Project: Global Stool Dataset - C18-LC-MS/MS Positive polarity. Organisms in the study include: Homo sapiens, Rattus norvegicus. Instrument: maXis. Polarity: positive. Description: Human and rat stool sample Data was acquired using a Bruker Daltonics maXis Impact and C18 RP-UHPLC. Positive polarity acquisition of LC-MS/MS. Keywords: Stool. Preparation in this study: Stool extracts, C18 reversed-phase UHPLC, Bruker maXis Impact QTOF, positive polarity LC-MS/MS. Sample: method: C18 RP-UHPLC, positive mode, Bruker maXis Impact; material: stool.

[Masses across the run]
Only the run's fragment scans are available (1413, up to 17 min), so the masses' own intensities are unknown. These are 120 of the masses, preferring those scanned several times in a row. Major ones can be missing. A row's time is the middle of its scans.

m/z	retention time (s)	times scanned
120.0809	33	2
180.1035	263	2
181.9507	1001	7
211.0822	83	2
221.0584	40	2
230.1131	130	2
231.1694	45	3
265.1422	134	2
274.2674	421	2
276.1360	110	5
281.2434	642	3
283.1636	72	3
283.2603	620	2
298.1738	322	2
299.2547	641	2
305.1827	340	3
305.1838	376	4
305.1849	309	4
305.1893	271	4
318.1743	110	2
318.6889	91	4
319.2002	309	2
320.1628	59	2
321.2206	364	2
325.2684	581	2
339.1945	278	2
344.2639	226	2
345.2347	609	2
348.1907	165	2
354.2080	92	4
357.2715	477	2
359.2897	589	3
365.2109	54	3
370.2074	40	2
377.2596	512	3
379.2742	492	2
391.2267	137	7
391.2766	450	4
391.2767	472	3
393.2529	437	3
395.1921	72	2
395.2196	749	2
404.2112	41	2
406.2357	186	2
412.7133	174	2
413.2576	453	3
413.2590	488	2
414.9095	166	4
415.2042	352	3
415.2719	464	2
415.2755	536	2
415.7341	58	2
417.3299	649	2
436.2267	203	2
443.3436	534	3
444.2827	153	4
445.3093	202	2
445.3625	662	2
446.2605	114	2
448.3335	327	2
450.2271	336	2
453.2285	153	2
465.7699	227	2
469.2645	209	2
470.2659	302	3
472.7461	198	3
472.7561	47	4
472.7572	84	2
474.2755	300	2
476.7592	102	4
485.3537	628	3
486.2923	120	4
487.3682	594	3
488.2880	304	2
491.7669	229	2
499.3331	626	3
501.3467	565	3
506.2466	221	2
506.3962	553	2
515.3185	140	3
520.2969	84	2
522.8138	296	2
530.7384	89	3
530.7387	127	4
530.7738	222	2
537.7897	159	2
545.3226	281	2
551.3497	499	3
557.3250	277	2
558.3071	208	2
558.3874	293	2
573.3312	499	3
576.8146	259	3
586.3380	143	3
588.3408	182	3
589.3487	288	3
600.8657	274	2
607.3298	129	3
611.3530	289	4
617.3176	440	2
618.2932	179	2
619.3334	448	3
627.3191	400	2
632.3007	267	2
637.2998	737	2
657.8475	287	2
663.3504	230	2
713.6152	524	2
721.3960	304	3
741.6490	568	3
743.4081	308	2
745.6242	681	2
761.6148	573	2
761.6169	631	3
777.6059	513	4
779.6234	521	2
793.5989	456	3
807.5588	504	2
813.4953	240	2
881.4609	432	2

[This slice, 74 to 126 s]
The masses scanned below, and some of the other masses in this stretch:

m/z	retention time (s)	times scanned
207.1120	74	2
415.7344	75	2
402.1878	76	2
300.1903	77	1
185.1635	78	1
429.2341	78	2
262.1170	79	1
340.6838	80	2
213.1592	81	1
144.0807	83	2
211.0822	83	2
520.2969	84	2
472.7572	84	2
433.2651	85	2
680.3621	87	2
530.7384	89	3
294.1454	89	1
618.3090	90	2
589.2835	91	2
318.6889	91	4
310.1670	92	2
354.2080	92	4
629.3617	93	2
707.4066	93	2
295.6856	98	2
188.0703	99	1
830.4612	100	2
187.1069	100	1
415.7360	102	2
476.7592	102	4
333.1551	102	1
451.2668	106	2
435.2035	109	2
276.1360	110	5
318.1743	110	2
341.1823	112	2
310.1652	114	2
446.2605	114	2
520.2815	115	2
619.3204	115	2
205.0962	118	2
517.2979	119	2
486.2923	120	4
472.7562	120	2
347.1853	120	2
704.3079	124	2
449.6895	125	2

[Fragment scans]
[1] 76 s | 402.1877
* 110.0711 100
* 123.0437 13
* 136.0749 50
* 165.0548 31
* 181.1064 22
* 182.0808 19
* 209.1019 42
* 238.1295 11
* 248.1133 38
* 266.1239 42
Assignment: Ranked ion formulas (unconfirmed): C17H28N3O8+ 0.11. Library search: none.

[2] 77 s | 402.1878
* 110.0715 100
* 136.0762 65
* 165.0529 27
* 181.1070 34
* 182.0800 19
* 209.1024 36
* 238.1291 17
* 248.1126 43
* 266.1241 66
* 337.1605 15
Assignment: Fragments with one fitting formula: 136.0762 C8H10NO+. Possible markers: 136.0762 (tyrosine immonium). Formula: undetermined. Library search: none.

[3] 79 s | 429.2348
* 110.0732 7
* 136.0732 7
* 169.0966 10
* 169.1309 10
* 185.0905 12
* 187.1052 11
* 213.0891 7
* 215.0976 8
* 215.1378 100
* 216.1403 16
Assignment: C19H33N4O7+; most likely C19H32N4O7 as [M+H]+. No structure assigned. Class: Polypeptides.
Chance of each structure for C19H32N4O7 [M+H]+: CC(C)C(N)C(=O)NC(CC(=O)O)C(=O)N1CCCC1C(=O)NC(C(=O)O)C(C)C (in silico): 0.14; CC(C)C(NC(=O)C1CCCN1C(=O)C(NC(=O)C(N)CC(=O)O)C(C)C)C(=O)O (in silico): 0.03; other: 0.83
Peak formulas, by exact mass: 215.1378: C10H19N2O3+; 215.0976: C4H15N4O6+; 185.0905: C8H13N2O3+; 169.0966: C8H13N2O2+

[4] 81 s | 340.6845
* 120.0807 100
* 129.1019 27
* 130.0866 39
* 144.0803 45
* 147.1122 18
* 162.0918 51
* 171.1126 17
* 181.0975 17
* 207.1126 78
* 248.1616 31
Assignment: Fragments with one fitting formula: 120.0807 C8H10N+. Possible markers: 120.0807 (phenylalanine immonium). Formula: undetermined. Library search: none.

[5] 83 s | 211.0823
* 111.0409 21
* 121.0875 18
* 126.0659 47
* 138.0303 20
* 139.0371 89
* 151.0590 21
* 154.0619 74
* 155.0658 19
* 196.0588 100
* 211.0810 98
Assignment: Tentatively 1,3,7-trimethyluric acid, Cn1c(=O)c2c(nc(O)n2C)n(C)c1=O (C8H10N4O3, [M+H]+). Class: Imidazopyrimidines.
Chance of each structure for C8H10N4O3 [M+H]+: 1,3,7-trimethyluric acid, Cn1c(=O)c2c(nc(O)n2C)n(C)c1=O: 0.58; 1,3,9-trimethyluric acid, Cn1c(=O)c2[nH]c(=O)n(C)c2n(C)c1=O: 0.08; other: 0.34
Peak formulas, by exact mass: 211.0810: C8H11N4O3+ precursor; 138.0303: C5H4N3O2+; 126.0659: C5H8N3O+

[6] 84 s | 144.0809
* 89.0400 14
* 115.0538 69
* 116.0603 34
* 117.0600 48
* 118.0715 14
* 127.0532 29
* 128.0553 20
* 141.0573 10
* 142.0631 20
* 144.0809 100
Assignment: The ion is C10H10N+. This scan alone may not settle the call.

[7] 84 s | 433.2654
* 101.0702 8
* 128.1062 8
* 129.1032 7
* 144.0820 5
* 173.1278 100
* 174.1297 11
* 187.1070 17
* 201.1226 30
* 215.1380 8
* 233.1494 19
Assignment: C19H37N4O7+; most likely C19H36N4O7 as [M+H]+. No structure assigned.
Peak formulas, by exact mass: 233.1494: C10H21N2O4+; 215.1380: C10H19N2O3+; 201.1226: C9H17N2O3+; 187.1070: C8H15N2O3+; 173.1278: C8H17N2O2+; 129.1032: C6H13N2O+; 128.1062: C7H14NO+; 101.0702: C4H9N2O+

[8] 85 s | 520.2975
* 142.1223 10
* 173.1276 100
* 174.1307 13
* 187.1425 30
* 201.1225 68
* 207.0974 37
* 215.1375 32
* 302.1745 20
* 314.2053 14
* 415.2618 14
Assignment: C22H42N5O9+; most likely C22H41N5O9 as [M+H]+. No structure assigned.
Peak formulas, by exact mass: 415.2618: C17H39N2O9+; 215.1375: C10H19N2O3+; 207.0974: C7H15N2O5+; 201.1225: C9H17N2O3+; 173.1276: C8H17N2O2+; 142.1223: C8H16NO+

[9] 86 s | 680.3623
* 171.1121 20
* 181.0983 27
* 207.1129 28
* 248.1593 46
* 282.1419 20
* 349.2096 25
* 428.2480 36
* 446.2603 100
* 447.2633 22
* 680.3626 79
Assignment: Formula: undetermined. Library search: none.

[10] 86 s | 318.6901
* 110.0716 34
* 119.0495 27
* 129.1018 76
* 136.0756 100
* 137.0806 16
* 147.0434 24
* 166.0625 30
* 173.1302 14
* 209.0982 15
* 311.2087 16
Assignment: Formula: undetermined. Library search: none.

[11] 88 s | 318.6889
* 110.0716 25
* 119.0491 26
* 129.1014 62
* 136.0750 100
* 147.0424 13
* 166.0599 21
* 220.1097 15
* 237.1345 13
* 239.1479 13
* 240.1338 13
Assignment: Formula: undetermined. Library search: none.

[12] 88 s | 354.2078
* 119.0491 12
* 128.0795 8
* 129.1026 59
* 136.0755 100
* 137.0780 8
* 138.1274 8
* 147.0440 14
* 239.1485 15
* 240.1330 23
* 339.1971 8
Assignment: Fragments with one fitting formula: 138.1274 C9H16N+. Formula: undetermined. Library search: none.

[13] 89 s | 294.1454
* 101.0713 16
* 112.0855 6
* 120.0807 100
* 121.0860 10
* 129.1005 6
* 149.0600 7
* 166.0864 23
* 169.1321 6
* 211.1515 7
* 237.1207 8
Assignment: C14H20N3O4+; most likely C14H19N3O4 as [M+H]+. No structure assigned. Class: Carboxylic acids and derivatives.
Chance of each structure for C14H19N3O4 [M+H]+: Ala-Gly-Phe, CC(N)C(=O)NCC(=O)NC(Cc1ccccc1)C(=O)O: 0.10; NCC(=O)NCCC(=O)NC(Cc1ccccc1)C(=O)O: 0.04; other: 0.86
Peak formulas, by exact mass: 169.1321: C9H17N2O+; 166.0864: C9H12NO2+; 149.0600: C9H9O2+; 120.0807: C8H10N+; 112.0855: C5H10N3+; 101.0713: C4H9N2O+

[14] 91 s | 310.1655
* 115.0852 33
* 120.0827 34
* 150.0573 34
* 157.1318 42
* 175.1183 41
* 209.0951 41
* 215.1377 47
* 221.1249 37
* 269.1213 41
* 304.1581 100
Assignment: Fragments with one fitting formula: 115.0852 C5H11N2O+. Formula: undetermined. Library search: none.

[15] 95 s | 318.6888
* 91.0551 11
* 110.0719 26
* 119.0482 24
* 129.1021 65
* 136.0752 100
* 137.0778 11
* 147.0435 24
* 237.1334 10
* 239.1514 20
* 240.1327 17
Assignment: Fragments with one fitting formula: 91.0551 C7H7+. Formula: undetermined. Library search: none.

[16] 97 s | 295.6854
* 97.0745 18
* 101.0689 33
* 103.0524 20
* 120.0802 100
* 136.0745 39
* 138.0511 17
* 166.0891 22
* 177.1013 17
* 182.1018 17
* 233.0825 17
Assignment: Formula: undetermined. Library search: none.

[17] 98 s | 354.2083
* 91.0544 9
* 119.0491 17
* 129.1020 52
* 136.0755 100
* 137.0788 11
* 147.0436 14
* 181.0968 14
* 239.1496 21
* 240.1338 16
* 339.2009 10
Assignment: Fragments with one fitting formula: 91.0544 C7H7+. Formula: undetermined. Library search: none.

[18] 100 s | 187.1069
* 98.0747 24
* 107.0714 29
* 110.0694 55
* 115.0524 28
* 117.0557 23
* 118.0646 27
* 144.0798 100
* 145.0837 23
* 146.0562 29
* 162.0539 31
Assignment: Formula: undetermined. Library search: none.

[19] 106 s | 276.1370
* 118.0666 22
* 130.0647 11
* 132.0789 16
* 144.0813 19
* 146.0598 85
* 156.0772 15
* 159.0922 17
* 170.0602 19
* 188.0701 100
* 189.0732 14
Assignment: [M+H]+ of C14H17N3O3; a weak lead is Alanyl-tryptophan, CC(N)C(=O)NC(Cc1c[nH]c2ccccc12)C(=O)O or something close to it. Class: Carboxylic acids and derivatives.
Peak formulas, by exact mass: 188.0701: C11H10NO2+; 170.0602: C11H8NO+; 159.0922: C10H11N2+; 156.0772: C6H10N3O2+; 146.0598: C9H8NO+; 144.0813: C10H10N+; 130.0647: C9H8N+

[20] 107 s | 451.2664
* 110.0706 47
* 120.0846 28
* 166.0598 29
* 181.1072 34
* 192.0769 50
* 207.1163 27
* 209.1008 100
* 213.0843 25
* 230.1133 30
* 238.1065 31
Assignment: Best ion formula, uncertain: C21H35N6O5+. The call may need more than this one scan.
Peak formulas, by exact mass: 230.1133: C9H16N3O4+; 207.1163: C16H15+; 192.0769: C9H10N3O2+; 166.0598: C7H8N3O2+; 110.0706: C5H8N3+

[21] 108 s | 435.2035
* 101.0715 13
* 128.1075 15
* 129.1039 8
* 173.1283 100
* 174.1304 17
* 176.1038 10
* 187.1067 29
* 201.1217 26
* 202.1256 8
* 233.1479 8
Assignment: Fragments with one fitting formula: 128.1075 C7H14NO+, 101.0715 C4H9N2O+. Formula: undetermined. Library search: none.

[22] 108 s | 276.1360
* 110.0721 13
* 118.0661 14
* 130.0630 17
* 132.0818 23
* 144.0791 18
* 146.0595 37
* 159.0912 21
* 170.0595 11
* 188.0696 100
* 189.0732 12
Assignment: [M+H]+ of C14H17N3O3; a weak lead is Alanyl-tryptophan, CC(N)C(=O)NC(Cc1c[nH]c2ccccc12)C(=O)O or something close to it. Class: Carboxylic acids and derivatives.
Peak formulas, by exact mass: 188.0696: C11H10NO2+; 170.0595: C11H8NO+; 159.0912: C10H11N2+; 146.0595: C9H8NO+; 144.0791: C10H10N+; 118.0661: C8H8N+

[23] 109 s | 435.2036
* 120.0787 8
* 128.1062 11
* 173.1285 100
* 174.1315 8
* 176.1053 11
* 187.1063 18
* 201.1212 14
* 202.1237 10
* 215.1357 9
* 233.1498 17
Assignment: Formula: undetermined. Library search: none.

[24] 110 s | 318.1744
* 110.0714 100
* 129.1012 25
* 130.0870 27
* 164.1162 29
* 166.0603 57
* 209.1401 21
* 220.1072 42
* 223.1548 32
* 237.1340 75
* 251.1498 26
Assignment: Fragments with one fitting formula: 130.0870 C6H12NO2+. Formula: undetermined. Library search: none.

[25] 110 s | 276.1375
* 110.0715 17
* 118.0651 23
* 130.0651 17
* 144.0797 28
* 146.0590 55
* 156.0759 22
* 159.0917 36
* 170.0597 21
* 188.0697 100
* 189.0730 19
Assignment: Fragments with one fitting formula: 130.0651 C9H8N+, 118.0651 C8H8N+. Possible markers: 130.0651 (indole methylene). Formula: undetermined. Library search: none.

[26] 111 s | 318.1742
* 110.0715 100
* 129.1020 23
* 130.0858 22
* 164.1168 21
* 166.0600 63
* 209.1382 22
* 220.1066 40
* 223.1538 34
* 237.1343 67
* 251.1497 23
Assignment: Formula: undetermined. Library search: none.

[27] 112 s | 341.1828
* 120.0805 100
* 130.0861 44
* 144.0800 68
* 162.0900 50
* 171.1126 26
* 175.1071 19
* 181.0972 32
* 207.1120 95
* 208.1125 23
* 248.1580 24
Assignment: Best ion formula, uncertain: C15H25N4O5+. The call may need more than this one scan.
Chance of each structure for C15H24N4O5 [M+H]+: Pro-Gln-Pro, NC(=O)CCC(NC(=O)C1CCCN1)C(=O)N1CCCC1C(=O)O: 0.29; other: 0.71
Peak formulas, by exact mass: 248.1580: C10H22N3O4+; 207.1120: C11H15N2O2+; 181.0972: C9H13N2O2+; 175.1071: C7H15N2O3+; 171.1126: C8H15N2O2+; 162.0900: C10H12NO+; 144.0800: C10H10N+; 130.0861: C6H12NO2+; 120.0805: C8H10N+

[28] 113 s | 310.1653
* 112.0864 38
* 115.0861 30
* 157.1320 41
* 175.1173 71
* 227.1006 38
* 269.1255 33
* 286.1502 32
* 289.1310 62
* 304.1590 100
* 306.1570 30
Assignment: Fragments with one fitting formula: 115.0861 C5H11N2O+. Formula: undetermined. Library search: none.

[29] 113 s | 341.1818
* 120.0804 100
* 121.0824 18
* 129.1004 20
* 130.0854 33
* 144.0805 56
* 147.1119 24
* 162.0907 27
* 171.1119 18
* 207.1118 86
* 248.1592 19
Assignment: Fragments with one fitting formula: 147.1119 C6H15N2O2+, 144.0805 C10H10N+, 120.0804 C8H10N+. Possible markers: 120.0804 (phenylalanine immonium). Ranked ion formulas (unconfirmed): C15H25N4O5+ 0.09. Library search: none.

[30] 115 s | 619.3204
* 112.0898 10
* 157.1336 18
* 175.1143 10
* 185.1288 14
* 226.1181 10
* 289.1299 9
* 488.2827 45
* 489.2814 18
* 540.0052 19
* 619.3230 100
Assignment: Formula: undetermined. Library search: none.

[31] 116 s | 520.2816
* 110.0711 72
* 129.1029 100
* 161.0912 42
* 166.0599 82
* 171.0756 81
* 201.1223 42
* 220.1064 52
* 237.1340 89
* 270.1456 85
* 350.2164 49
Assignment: Fragments with one fitting formula: 161.0912 C6H13N2O3+, 129.1029 C6H13N2O+. Formula: undetermined. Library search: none.

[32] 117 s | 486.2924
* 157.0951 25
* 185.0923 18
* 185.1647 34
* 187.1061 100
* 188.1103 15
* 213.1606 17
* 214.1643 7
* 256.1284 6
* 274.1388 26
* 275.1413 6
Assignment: C22H40N5O7+; most likely C22H39N5O7 as [M+H]+. No structure assigned. Class: Polypeptides.
Peak formulas, by exact mass: 274.1388: C11H20N3O5+; 256.1284: C11H18N3O4+; 213.1606: C11H21N2O2+; 185.1647: C10H21N2O+; 185.0923: C8H13N2O3+

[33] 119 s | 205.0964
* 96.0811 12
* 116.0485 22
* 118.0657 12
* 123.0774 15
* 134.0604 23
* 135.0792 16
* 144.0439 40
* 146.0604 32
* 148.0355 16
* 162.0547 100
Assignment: C11H13N2O2+; most likely C11H12N2O2 as [M+H]+. No structure assigned.
Peak formulas, by exact mass: 162.0547: C9H8NO2+; 146.0604: C9H8NO+; 144.0439: C9H6NO+; 135.0792: C9H11O+; 134.0604: C8H8NO+; 118.0657: C8H8N+; 116.0485: C8H6N+; 96.0811: C6H10N+

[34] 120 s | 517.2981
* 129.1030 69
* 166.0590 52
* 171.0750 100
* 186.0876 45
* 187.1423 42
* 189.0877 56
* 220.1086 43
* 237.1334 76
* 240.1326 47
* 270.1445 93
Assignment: Fragments with one fitting formula: 129.1030 C6H13N2O+. Formula: undetermined. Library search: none.

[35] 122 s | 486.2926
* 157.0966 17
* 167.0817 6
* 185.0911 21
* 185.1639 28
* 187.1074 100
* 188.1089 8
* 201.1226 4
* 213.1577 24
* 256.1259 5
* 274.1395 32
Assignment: C22H40N5O7+; most likely C22H39N5O7 as [M+H]+. No structure assigned. Class: Polypeptides.
Peak formulas, by exact mass: 274.1395: C11H20N3O5+; 201.1226: C9H17N2O3+; 187.1074: C8H15N2O3+; 185.1639: C10H21N2O+; 185.0911: C8H13N2O3+; 167.0817: C8H11N2O2+; 157.0966: C7H13N2O2+

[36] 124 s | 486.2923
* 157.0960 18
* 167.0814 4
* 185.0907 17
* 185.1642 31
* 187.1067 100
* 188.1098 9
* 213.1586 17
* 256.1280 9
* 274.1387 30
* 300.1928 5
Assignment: C22H40N5O7+; most likely C22H39N5O7 as [M+H]+. No structure assigned. Class: Polypeptides.
Peak formulas, by exact mass: 274.1387: C11H20N3O5+; 256.1280: C11H18N3O4+; 213.1586: C11H21N2O2+; 187.1067: C8H15N2O3+; 185.1642: C10H21N2O+; 185.0907: C8H13N2O3+; 167.0814: C8H11N2O2+; 157.0960: C7H13N2O2+

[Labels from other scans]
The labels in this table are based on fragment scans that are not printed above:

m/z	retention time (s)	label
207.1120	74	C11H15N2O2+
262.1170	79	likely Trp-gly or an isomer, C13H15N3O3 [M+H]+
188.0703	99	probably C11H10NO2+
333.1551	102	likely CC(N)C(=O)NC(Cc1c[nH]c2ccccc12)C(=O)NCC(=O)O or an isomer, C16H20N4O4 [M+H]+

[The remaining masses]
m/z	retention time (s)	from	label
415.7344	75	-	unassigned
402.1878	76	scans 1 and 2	unassigned
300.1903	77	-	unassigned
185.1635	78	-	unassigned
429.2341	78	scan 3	probably C19H32N4O7 [M+H]+
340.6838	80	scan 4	unassigned
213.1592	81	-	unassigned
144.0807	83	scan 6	probably C10H10N+
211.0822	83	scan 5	tentatively 1,3,7-trimethyluric acid, C8H10N4O3 [M+H]+
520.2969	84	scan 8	probably C22H41N5O9 [M+H]+
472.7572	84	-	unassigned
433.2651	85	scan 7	probably C19H36N4O7 [M+H]+
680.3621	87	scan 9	unassigned
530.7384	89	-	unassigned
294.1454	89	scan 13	probably C14H19N3O4 [M+H]+
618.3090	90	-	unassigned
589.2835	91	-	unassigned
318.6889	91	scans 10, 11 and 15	unassigned
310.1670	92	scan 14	unassigned
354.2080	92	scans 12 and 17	unassigned
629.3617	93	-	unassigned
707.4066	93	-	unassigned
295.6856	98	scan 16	unassigned
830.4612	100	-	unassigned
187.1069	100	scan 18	unassigned
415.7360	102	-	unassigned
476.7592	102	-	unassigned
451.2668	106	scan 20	tentatively C21H35N6O5+
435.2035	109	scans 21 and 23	unassigned
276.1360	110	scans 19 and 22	tentatively Alanyl-tryptophan or an isomer, C14H17N3O3 [M+H]+
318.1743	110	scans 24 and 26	unassigned
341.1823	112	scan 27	tentatively C15H25N4O5+
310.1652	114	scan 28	unassigned
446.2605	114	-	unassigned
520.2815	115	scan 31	unassigned
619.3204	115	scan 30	unassigned
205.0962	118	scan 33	probably C11H12N2O2 [M+H]+
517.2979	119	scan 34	unassigned
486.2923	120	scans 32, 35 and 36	probably C22H39N5O7 [M+H]+
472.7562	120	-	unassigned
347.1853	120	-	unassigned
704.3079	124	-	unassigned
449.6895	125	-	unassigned